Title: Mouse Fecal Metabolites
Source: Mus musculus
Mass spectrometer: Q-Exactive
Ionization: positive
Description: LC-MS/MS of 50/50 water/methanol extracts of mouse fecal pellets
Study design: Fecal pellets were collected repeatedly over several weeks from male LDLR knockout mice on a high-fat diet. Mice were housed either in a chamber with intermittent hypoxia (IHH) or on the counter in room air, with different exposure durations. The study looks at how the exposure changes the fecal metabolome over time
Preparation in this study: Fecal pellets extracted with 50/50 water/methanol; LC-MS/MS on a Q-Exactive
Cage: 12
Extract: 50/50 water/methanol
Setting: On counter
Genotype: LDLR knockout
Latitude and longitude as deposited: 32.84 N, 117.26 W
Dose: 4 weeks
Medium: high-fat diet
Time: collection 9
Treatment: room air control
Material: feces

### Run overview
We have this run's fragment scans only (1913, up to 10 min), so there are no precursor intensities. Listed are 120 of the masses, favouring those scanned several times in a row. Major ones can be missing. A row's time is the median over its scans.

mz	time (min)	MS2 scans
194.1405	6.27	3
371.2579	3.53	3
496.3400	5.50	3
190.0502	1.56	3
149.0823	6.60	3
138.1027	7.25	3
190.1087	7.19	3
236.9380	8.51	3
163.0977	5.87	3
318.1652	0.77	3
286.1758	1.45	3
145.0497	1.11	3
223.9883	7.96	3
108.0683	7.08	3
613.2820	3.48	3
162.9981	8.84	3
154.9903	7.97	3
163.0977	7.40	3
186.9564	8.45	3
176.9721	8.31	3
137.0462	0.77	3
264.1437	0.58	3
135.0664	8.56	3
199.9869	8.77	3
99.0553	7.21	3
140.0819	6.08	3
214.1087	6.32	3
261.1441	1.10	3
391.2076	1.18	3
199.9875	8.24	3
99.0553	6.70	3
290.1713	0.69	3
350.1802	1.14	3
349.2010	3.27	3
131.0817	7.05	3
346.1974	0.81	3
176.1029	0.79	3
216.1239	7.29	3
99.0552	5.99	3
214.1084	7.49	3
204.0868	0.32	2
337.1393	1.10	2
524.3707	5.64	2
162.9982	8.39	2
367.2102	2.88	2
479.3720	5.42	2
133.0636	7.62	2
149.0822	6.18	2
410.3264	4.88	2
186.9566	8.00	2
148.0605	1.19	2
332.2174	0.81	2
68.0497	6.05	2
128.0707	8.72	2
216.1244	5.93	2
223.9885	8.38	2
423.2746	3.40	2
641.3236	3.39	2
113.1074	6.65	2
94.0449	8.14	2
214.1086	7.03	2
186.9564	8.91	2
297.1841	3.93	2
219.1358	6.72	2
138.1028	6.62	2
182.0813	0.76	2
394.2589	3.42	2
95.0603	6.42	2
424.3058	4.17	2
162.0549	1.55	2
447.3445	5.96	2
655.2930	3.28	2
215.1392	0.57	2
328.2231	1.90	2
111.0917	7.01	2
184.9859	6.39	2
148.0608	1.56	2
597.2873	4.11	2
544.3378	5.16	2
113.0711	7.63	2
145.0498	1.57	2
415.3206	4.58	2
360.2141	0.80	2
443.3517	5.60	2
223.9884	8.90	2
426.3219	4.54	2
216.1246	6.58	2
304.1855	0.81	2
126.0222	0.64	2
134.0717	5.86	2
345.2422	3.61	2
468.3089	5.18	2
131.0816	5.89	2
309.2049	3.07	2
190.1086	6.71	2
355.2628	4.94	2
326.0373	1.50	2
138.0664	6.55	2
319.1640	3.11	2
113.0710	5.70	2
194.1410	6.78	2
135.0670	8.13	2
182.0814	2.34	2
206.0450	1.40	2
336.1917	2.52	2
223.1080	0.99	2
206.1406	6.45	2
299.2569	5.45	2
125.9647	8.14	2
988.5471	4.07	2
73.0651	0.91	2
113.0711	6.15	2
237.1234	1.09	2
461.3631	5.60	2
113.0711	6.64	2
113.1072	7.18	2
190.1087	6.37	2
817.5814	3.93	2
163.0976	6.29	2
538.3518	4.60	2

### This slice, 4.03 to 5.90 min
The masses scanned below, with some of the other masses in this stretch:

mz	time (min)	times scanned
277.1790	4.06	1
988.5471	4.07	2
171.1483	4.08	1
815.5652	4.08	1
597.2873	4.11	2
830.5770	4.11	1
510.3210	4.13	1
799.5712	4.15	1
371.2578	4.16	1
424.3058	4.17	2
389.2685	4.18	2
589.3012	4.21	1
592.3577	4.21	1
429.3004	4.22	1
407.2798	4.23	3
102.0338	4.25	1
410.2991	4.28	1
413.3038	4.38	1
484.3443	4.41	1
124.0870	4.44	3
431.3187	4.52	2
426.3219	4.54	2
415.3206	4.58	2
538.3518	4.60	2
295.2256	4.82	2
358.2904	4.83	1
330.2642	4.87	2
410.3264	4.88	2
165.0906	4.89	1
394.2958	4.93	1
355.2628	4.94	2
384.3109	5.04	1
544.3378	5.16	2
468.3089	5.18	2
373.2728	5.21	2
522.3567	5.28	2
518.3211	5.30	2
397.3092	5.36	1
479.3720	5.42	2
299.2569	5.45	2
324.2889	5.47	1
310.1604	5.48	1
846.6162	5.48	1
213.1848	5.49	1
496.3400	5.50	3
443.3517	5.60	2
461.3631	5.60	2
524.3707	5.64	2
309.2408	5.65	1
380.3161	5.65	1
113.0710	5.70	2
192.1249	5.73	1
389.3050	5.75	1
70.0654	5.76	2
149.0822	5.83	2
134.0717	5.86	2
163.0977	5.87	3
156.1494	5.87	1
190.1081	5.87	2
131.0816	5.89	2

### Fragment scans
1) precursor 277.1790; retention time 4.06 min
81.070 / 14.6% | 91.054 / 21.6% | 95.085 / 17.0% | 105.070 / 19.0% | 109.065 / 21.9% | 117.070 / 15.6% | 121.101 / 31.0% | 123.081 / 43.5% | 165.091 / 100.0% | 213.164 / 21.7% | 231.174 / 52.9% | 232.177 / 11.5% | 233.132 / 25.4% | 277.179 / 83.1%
[M+H]+ of C17H24O3; best candidate, uncertain: 13-Keto-8(14)-Podocarpen-18-oic acid, CC1(C(=O)O)CCCC2(C)C3CCC(=O)C=C3CCC12.
Chance of each structure for C17H24O3 [M+H]+:
- 0.61 13-Keto-8(14)-Podocarpen-18-oic acid, CC1(C(=O)O)CCCC2(C)C3CCC(=O)C=C3CCC12
- 0.39 none of these
Assigned peaks:
- m/z 81.070 C6H9+
- m/z 91.054 C7H7+
- m/z 95.085 C7H11+
- m/z 105.070 C8H9+
- m/z 109.065 C7H9O+
- m/z 117.070 C9H9+
- m/z 121.101 C9H13+
- m/z 123.081 C8H11O+
- m/z 165.091 C10H13O2+
- m/z 213.164 C16H21+ (CH2O2 + H2O lost)
- m/z 231.174 C16H23O+ (CH2O2 lost)
- m/z 277.179 C17H25O3+ precursor

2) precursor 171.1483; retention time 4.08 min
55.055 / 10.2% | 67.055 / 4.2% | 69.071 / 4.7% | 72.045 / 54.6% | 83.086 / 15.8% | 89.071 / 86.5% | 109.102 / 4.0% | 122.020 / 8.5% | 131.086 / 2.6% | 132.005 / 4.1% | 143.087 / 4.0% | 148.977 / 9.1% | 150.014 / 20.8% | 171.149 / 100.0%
[M+H]+ of C9H18N2O; best candidate, uncertain: 3-Cyclohexyl-1,1-dimethylurea, CN(C)C(=O)NC1CCCCC1.
Chance of each structure for C9H18N2O [M+H]+:
- 0.62 3-Cyclohexyl-1,1-dimethylurea, CN(C)C(=O)NC1CCCCC1
- 0.38 none of these
Assigned peaks:
- m/z 55.055 C4H7+
- m/z 67.055 C5H7+
- m/z 69.071 C5H9+
- m/z 72.045 C3H6NO+ (C6H13N lost)
- m/z 83.086 C6H11+ (C3H8N2O lost)
- m/z 89.071 C3H9N2O+ (C6H10 lost)
- m/z 171.149 C9H19N2O+ precursor

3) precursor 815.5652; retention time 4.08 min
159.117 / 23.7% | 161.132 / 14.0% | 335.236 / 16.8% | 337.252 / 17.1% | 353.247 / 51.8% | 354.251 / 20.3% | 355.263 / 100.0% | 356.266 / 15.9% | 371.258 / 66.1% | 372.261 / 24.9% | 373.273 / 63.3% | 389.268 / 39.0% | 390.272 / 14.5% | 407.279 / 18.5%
Fragments with one fitting formula: 161.132 C12H17+, 159.117 C12H15+.

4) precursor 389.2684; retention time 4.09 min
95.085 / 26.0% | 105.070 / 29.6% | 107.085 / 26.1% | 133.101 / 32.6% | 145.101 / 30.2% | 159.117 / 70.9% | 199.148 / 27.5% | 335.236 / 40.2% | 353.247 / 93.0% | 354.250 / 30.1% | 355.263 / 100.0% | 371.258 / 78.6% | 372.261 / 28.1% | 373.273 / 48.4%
Ion formula C24H37O4+; adduct and structure open.
Assigned peaks:
- m/z 95.085 C7H11+
- m/z 105.070 C8H9+
- m/z 107.085 C8H11+
- m/z 133.101 C10H13+
- m/z 145.101 C11H13+
- m/z 159.117 C12H15+
- m/z 199.148 C15H19+
- m/z 335.236 C24H31O+ (3 H2O lost)
- m/z 353.247 C24H33O2+ (2 H2O lost)
- m/z 371.258 C24H35O3+ (H2O lost)

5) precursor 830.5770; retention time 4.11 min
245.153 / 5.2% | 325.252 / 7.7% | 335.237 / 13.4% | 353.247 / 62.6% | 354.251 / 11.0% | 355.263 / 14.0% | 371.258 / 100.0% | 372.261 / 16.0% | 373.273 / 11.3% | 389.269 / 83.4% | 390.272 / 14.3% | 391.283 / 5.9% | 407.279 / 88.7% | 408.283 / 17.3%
Likely 3-Dehydrocholic acid, CC(CCC(=O)O)C1CCC2C3C(O)CC4CC(=O)CCC4(C)C3CC(O)C12C or a close isomer (C24H38O5, [2M+NH4]+). Another ion of the same compound would help confirm this.
Assigned peaks:
- m/z 245.153 C16H21O2+
- m/z 325.252 C23H33O+
- m/z 335.237 C24H31O+
- m/z 353.247 C24H33O2+
- m/z 355.263 C24H35O2+
- m/z 371.258 C24H35O3+
- m/z 373.273 C24H37O3+
- m/z 389.269 C24H37O4+
- m/z 391.283 C24H39O4+
- m/z 407.279 C24H39O5+

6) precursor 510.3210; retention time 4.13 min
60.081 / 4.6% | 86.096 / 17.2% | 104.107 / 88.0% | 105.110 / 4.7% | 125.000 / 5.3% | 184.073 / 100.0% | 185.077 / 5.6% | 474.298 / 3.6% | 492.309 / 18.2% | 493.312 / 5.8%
Tentatively the lipid LPC 16:1;O (C24H48NO8P, [M+H]+).
Assigned peaks:
- m/z 60.081 C3H10N+
- m/z 86.096 C5H12N+
- m/z 104.107 C5H14NO+
- m/z 125.000 C2H6O4P+
- m/z 184.073 C5H15NO4P+
- m/z 492.309 C24H47NO7P+ (H2O lost)

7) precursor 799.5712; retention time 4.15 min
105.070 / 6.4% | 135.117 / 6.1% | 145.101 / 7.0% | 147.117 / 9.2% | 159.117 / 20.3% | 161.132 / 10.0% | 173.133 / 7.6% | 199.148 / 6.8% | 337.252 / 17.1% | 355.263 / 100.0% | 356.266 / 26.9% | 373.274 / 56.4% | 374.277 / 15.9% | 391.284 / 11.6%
Fragments with one fitting formula: 173.133 C13H17+, 161.132 C12H17+, 159.117 C12H15+, 147.117 C11H15+, 145.101 C11H13+, 135.117 C10H15+, 105.070 C8H9+.

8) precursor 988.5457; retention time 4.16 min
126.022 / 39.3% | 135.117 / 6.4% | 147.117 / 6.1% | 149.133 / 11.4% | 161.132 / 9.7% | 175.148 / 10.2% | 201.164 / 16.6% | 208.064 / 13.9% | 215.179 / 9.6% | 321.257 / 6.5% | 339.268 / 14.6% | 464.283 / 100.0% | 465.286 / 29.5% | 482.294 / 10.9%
Fragments with one fitting formula: 161.132 C12H17+, 149.133 C11H17+, 147.117 C11H15+, 135.117 C10H15+.

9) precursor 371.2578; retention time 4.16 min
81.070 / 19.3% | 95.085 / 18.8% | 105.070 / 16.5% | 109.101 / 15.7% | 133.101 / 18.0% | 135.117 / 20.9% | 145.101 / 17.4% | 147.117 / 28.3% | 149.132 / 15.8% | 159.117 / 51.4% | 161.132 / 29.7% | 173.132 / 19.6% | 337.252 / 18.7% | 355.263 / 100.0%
Appears at about the same time as scan 5, and the two masses fit one molecule, C24H38O5, as [2M+NH4]+ there and [M+H-2H2O]+ here. That would make the ion C24H35O3+.
Assigned peaks:
- m/z 81.070 C6H9+
- m/z 95.085 C7H11+
- m/z 105.070 C8H9+
- m/z 109.101 C8H13+
- m/z 133.101 C10H13+
- m/z 135.117 C10H15+
- m/z 145.101 C11H13+
- m/z 147.117 C11H15+
- m/z 149.132 C11H17+
- m/z 159.117 C12H15+
- m/z 161.132 C12H17+
- m/z 173.132 C13H17+

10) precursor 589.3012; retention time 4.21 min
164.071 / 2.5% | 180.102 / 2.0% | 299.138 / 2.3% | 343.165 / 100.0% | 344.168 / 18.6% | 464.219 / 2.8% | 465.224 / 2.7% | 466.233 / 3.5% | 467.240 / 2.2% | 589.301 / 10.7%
[M+H]+ of C33H40N4O6; best candidate, uncertain: C=CC1=C(C)C(CC2=NC(=Cc3[nH]c(CC4NC(=O)C(C)=C4CC)c(C)c3CCC(=O)O)C(CCC(=O)O)=C2C)NC1=O.
Chance of each structure for C33H40N4O6 [M+H]+:
- 0.54 C=CC1=C(C)C(CC2=NC(=Cc3[nH]c(CC4NC(=O)C(C)=C4CC)c(C)c3CCC(=O)O)C(CCC(=O)O)=C2C)NC1=O
- 0.46 none of these
Assigned peaks:
- m/z 343.165 C19H23N2O4+
- m/z 589.301 C33H41N4O6+ precursor

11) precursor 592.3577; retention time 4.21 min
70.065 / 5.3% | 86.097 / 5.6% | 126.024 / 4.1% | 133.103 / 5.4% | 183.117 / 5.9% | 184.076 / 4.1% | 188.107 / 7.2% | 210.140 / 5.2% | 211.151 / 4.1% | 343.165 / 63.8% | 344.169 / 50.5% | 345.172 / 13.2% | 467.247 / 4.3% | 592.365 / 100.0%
Fragments with one fitting formula: 86.097 C5H12N+, 70.065 C4H8N+.

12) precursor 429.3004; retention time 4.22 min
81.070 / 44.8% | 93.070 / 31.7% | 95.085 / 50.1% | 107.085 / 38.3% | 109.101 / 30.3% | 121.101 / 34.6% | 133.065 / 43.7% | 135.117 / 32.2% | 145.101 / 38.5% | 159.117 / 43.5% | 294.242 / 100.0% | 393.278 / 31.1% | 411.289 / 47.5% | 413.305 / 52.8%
Ion formula C27H41O4+; adduct and structure open.
Assigned peaks:
- m/z 81.070 C6H9+
- m/z 93.070 C7H9+
- m/z 95.085 C7H11+
- m/z 107.085 C8H11+
- m/z 109.101 C8H13+
- m/z 121.101 C9H13+
- m/z 133.065 C9H9O+
- m/z 135.117 C10H15+
- m/z 145.101 C11H13+
- m/z 159.117 C12H15+
- m/z 393.278 C27H37O2+ (2 H2O lost)
- m/z 411.289 C27H39O3+ (H2O lost)

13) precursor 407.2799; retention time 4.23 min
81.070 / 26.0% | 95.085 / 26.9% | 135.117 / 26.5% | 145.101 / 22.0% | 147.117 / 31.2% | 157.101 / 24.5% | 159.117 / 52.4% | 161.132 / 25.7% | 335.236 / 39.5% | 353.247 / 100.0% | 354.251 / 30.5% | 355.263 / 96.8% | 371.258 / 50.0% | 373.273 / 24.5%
Level 3: C24H38O5 | [M+H]+ | CC(CCC(=O)O)C1CCC2C3C(=O)C(O)C4CC(O)CCC4(C)C3CCC12C or isomer.
Assigned peaks:
- m/z 81.070 C6H9+
- m/z 95.085 C7H11+
- m/z 135.117 C10H15+
- m/z 145.101 C11H13+
- m/z 147.117 C11H15+
- m/z 157.101 C12H13+
- m/z 159.117 C12H15+
- m/z 161.132 C12H17+
- m/z 335.236 C24H31O+
- m/z 353.247 C24H33O2+ (3 H2O lost)
- m/z 371.258 C24H35O3+ (2 H2O lost)

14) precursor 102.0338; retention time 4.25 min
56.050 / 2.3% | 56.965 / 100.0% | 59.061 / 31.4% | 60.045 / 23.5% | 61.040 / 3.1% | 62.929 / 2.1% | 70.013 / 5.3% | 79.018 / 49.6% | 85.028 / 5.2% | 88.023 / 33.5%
No annotation.

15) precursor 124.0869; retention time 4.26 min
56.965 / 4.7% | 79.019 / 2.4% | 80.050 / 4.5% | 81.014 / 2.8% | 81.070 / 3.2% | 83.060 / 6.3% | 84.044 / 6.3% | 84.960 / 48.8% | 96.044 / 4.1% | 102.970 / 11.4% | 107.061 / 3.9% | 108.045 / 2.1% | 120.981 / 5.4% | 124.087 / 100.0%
Tentative composition C6H10N3+. This spectrum alone may not be enough to confirm it.

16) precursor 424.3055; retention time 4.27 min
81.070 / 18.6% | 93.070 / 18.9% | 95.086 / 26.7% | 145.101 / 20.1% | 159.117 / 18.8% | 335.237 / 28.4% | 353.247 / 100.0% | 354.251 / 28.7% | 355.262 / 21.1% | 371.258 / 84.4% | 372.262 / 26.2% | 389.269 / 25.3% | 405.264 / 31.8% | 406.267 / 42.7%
Elutes with scan 5, and together they fit one molecule, C24H38O5, as [2M+NH4]+ there and [M+NH4]+ here. Going by this scan only: Likely CC(CCC(=O)O)C1CCC2C3C(=O)C(O)C4CC(O)CCC4(C)C3CCC12C or a close isomer (C24H38O5, [M+NH4]+).
Chance of each structure for C24H38O5 [M+NH4]+:
- 0.14 CC(CCC(=O)O)C1CCC2C3C(=O)C(O)C4CC(O)CCC4(C)C3CCC12C
- 0.86 none of these
Assigned peaks:
- m/z 81.070 C6H9+
- m/z 93.070 C7H9+
- m/z 95.086 C7H11+
- m/z 145.101 C11H13+
- m/z 159.117 C12H15+
- m/z 335.237 C24H31O+
- m/z 353.247 C24H33O2+
- m/z 371.258 C24H35O3+ (2 H2O + NH3 lost)
- m/z 389.269 C24H37O4+ (H2O + NH3 lost)

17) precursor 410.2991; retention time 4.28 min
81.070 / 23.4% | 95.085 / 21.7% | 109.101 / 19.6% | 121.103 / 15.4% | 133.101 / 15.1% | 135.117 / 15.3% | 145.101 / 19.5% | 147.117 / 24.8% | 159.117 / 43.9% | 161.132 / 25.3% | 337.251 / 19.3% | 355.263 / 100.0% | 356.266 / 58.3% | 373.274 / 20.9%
Likely Muricholic acid, CC(CCC(=O)O)C1CCC2C3C(O)C(O)C4CC(O)CCC4(C)C3CCC12C or a close isomer (C24H40O5, [M+H]+). What was isolated is the M+1 isotope of that ion.

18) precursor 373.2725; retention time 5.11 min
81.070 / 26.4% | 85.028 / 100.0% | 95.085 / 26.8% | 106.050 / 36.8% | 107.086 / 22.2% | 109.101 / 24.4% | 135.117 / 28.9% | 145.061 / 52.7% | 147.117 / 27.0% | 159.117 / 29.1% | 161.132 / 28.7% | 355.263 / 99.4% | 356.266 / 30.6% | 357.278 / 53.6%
Ion formula C24H37O3+; adduct and structure open. Likely class: Steroids and steroid derivatives.
Assigned peaks:
- m/z 81.070 C6H9+
- m/z 85.028 C4H5O2+
- m/z 95.085 C7H11+
- m/z 107.086 C8H11+
- m/z 109.101 C8H13+
- m/z 135.117 C10H15+
- m/z 147.117 C11H15+
- m/z 159.117 C12H15+
- m/z 161.132 C12H17+
- m/z 355.263 C24H35O2+ (H2O lost)

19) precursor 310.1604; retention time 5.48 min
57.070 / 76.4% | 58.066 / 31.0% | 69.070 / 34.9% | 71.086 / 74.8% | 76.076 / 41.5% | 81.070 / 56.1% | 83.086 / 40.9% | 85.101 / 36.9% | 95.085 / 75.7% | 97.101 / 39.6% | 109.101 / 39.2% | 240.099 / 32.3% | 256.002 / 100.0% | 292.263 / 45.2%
Fragments with one fitting formula: 109.101 C8H13+, 97.101 C7H13+, 95.085 C7H11+, 85.101 C6H13+, 83.086 C6H11+, 81.070 C6H9+, 76.076 C3H10NO+, 71.086 C5H11+, 69.070 C5H9+, 58.066 C3H8N+, 57.070 C4H9+.

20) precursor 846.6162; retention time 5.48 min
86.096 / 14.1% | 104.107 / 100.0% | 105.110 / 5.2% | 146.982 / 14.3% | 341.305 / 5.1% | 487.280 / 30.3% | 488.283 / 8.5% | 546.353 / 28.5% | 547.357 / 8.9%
Fragments with one fitting formula: 104.107 C5H14NO+, 86.096 C5H12N+. Commonly read as 104.107 (choline), though other structures fit.

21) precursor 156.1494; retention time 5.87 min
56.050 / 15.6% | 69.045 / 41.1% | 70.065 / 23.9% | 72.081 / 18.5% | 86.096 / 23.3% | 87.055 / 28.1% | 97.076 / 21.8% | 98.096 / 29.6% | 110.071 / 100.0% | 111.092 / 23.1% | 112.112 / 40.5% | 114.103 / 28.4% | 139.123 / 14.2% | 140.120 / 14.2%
C8H18N3+; most likely C8H17N3 as [M+H]+. No structure assigned.
Assigned peaks:
- m/z 56.050 C3H6N+
- m/z 69.045 C3H5N2+ (C5H13N lost)
- m/z 70.065 C4H8N+ (C4H10N2 lost)
- m/z 72.081 C4H10N+ (C4H8N2 lost)
- m/z 86.096 C5H12N+ (C3H6N2 lost)
- m/z 97.076 C5H9N2+ (C3H9N lost)
- m/z 98.096 C6H12N+ (C2H6N2 lost)
- m/z 111.092 C6H11N2+ (C2H7N lost)
- m/z 112.112 C7H14N+ (CH4N2 lost)
- m/z 114.103 C5H12N3+ (C3H6 lost)
- m/z 139.123 C8H15N2+ (NH3 lost)

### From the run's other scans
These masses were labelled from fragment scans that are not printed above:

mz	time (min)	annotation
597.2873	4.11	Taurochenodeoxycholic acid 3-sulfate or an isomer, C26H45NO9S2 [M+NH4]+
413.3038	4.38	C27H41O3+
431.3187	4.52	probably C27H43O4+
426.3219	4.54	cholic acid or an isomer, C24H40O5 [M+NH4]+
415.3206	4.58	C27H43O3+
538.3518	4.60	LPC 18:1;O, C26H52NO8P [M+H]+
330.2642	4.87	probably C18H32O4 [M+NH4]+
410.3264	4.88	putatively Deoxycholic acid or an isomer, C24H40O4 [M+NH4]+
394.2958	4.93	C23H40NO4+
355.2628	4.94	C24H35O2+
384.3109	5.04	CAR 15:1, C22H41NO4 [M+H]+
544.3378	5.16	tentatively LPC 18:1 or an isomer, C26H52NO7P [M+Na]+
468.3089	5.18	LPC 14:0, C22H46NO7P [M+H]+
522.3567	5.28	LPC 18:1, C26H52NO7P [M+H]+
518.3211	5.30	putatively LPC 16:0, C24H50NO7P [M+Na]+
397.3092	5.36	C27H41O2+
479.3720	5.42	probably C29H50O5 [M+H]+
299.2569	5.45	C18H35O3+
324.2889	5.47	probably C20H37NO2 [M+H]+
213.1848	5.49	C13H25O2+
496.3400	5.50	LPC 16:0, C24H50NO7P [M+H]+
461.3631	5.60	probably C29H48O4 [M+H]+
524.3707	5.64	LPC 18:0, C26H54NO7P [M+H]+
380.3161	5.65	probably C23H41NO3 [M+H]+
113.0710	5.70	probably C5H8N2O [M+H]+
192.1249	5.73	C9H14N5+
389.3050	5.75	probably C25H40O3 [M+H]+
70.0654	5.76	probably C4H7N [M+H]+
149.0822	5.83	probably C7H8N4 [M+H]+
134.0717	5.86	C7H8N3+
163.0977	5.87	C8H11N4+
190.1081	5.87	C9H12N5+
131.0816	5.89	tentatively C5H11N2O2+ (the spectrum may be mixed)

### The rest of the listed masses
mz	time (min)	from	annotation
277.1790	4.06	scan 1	tentatively 13-Keto-8(14)-Podocarpen-18-oic acid, C17H24O3 [M+H]+
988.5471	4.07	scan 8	not assigned
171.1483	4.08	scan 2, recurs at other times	tentatively 3-Cyclohexyl-1,1-dimethylurea, C9H18N2O [M+H]+ (perhaps background, or a peak's tail)
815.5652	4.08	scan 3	not assigned
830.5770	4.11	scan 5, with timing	likely 3-Dehydrocholic acid or an isomer, C24H38O5 [2M+NH4]+, though it may just be [2M+NH4]+ of the molecule that gives 424.3058 (C24H38O5)
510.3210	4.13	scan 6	tentatively LPC 16:1;O, C24H48NO8P [M+H]+
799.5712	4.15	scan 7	not assigned
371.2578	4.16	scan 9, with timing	probably [M+H-2H2O]+ of the molecule that gives 424.3058 (C24H38O5)
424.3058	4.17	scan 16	likely CC(CCC(=O)O)C1CCC2C3C(=O)C(O)C4CC(O)CCC4(C)C3CCC12C or an isomer, C24H38O5 [M+NH4]+
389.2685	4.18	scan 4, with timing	probably [M+H-H2O]+ of the molecule that gives 424.3058 (C24H38O5)
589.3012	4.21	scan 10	tentatively C=CC1=C(C)C(CC2=NC(=Cc3[nH]c(CC4NC(=O)C(C)=C4CC)c(C)c3CCC(=O)O)C(CCC(=O)O)=C2C)NC1=O, C33H40N4O6 [M+H]+
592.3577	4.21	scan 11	not assigned
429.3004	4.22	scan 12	C27H41O4+
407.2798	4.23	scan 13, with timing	probably [M+H]+ of the molecule that gives 424.3058 (C24H38O5)
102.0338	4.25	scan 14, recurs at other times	not assigned (perhaps background, or a peak's tail)
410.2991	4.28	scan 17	perhaps an isotope peak of C24H41O5+
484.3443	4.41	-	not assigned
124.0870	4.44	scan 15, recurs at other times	tentatively C6H10N3+ (perhaps background, or a peak's tail)
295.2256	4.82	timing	probably [M+H-H2O]+ of the molecule that gives 330.2642 (C18H32O4)
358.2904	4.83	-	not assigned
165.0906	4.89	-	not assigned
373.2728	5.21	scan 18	C24H37O3+
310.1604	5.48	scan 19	not assigned
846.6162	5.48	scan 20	not assigned
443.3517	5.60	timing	probably [M+H-H2O]+ of the molecule that gives 461.3631 (C29H48O4)
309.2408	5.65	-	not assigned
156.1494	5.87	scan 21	probably C8H17N3 [M+H]+

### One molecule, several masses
- At 4.17 min, 4 masses probably come from one molecule, likely CC(CCC(=O)O)C1CCC2C3C(=O)C(O)C4CC(O)CCC4(C)C3CCC12C or an isomer (C24H38O5): 424.3058 [M+NH4]+, 407.2798 [M+H]+, 389.2685 [M+H-H2O]+ and 371.2578 [M+H-2H2O]+.
- At 4.87 min, 2 masses probably come from one molecule, C18H32O4: 330.2642 [M+NH4]+ and 295.2256 [M+H-H2O]+.
- At 5.60 min, 2 masses probably come from one molecule, C29H48O4: 461.3631 [M+H]+ and 443.3517 [M+H-H2O]+.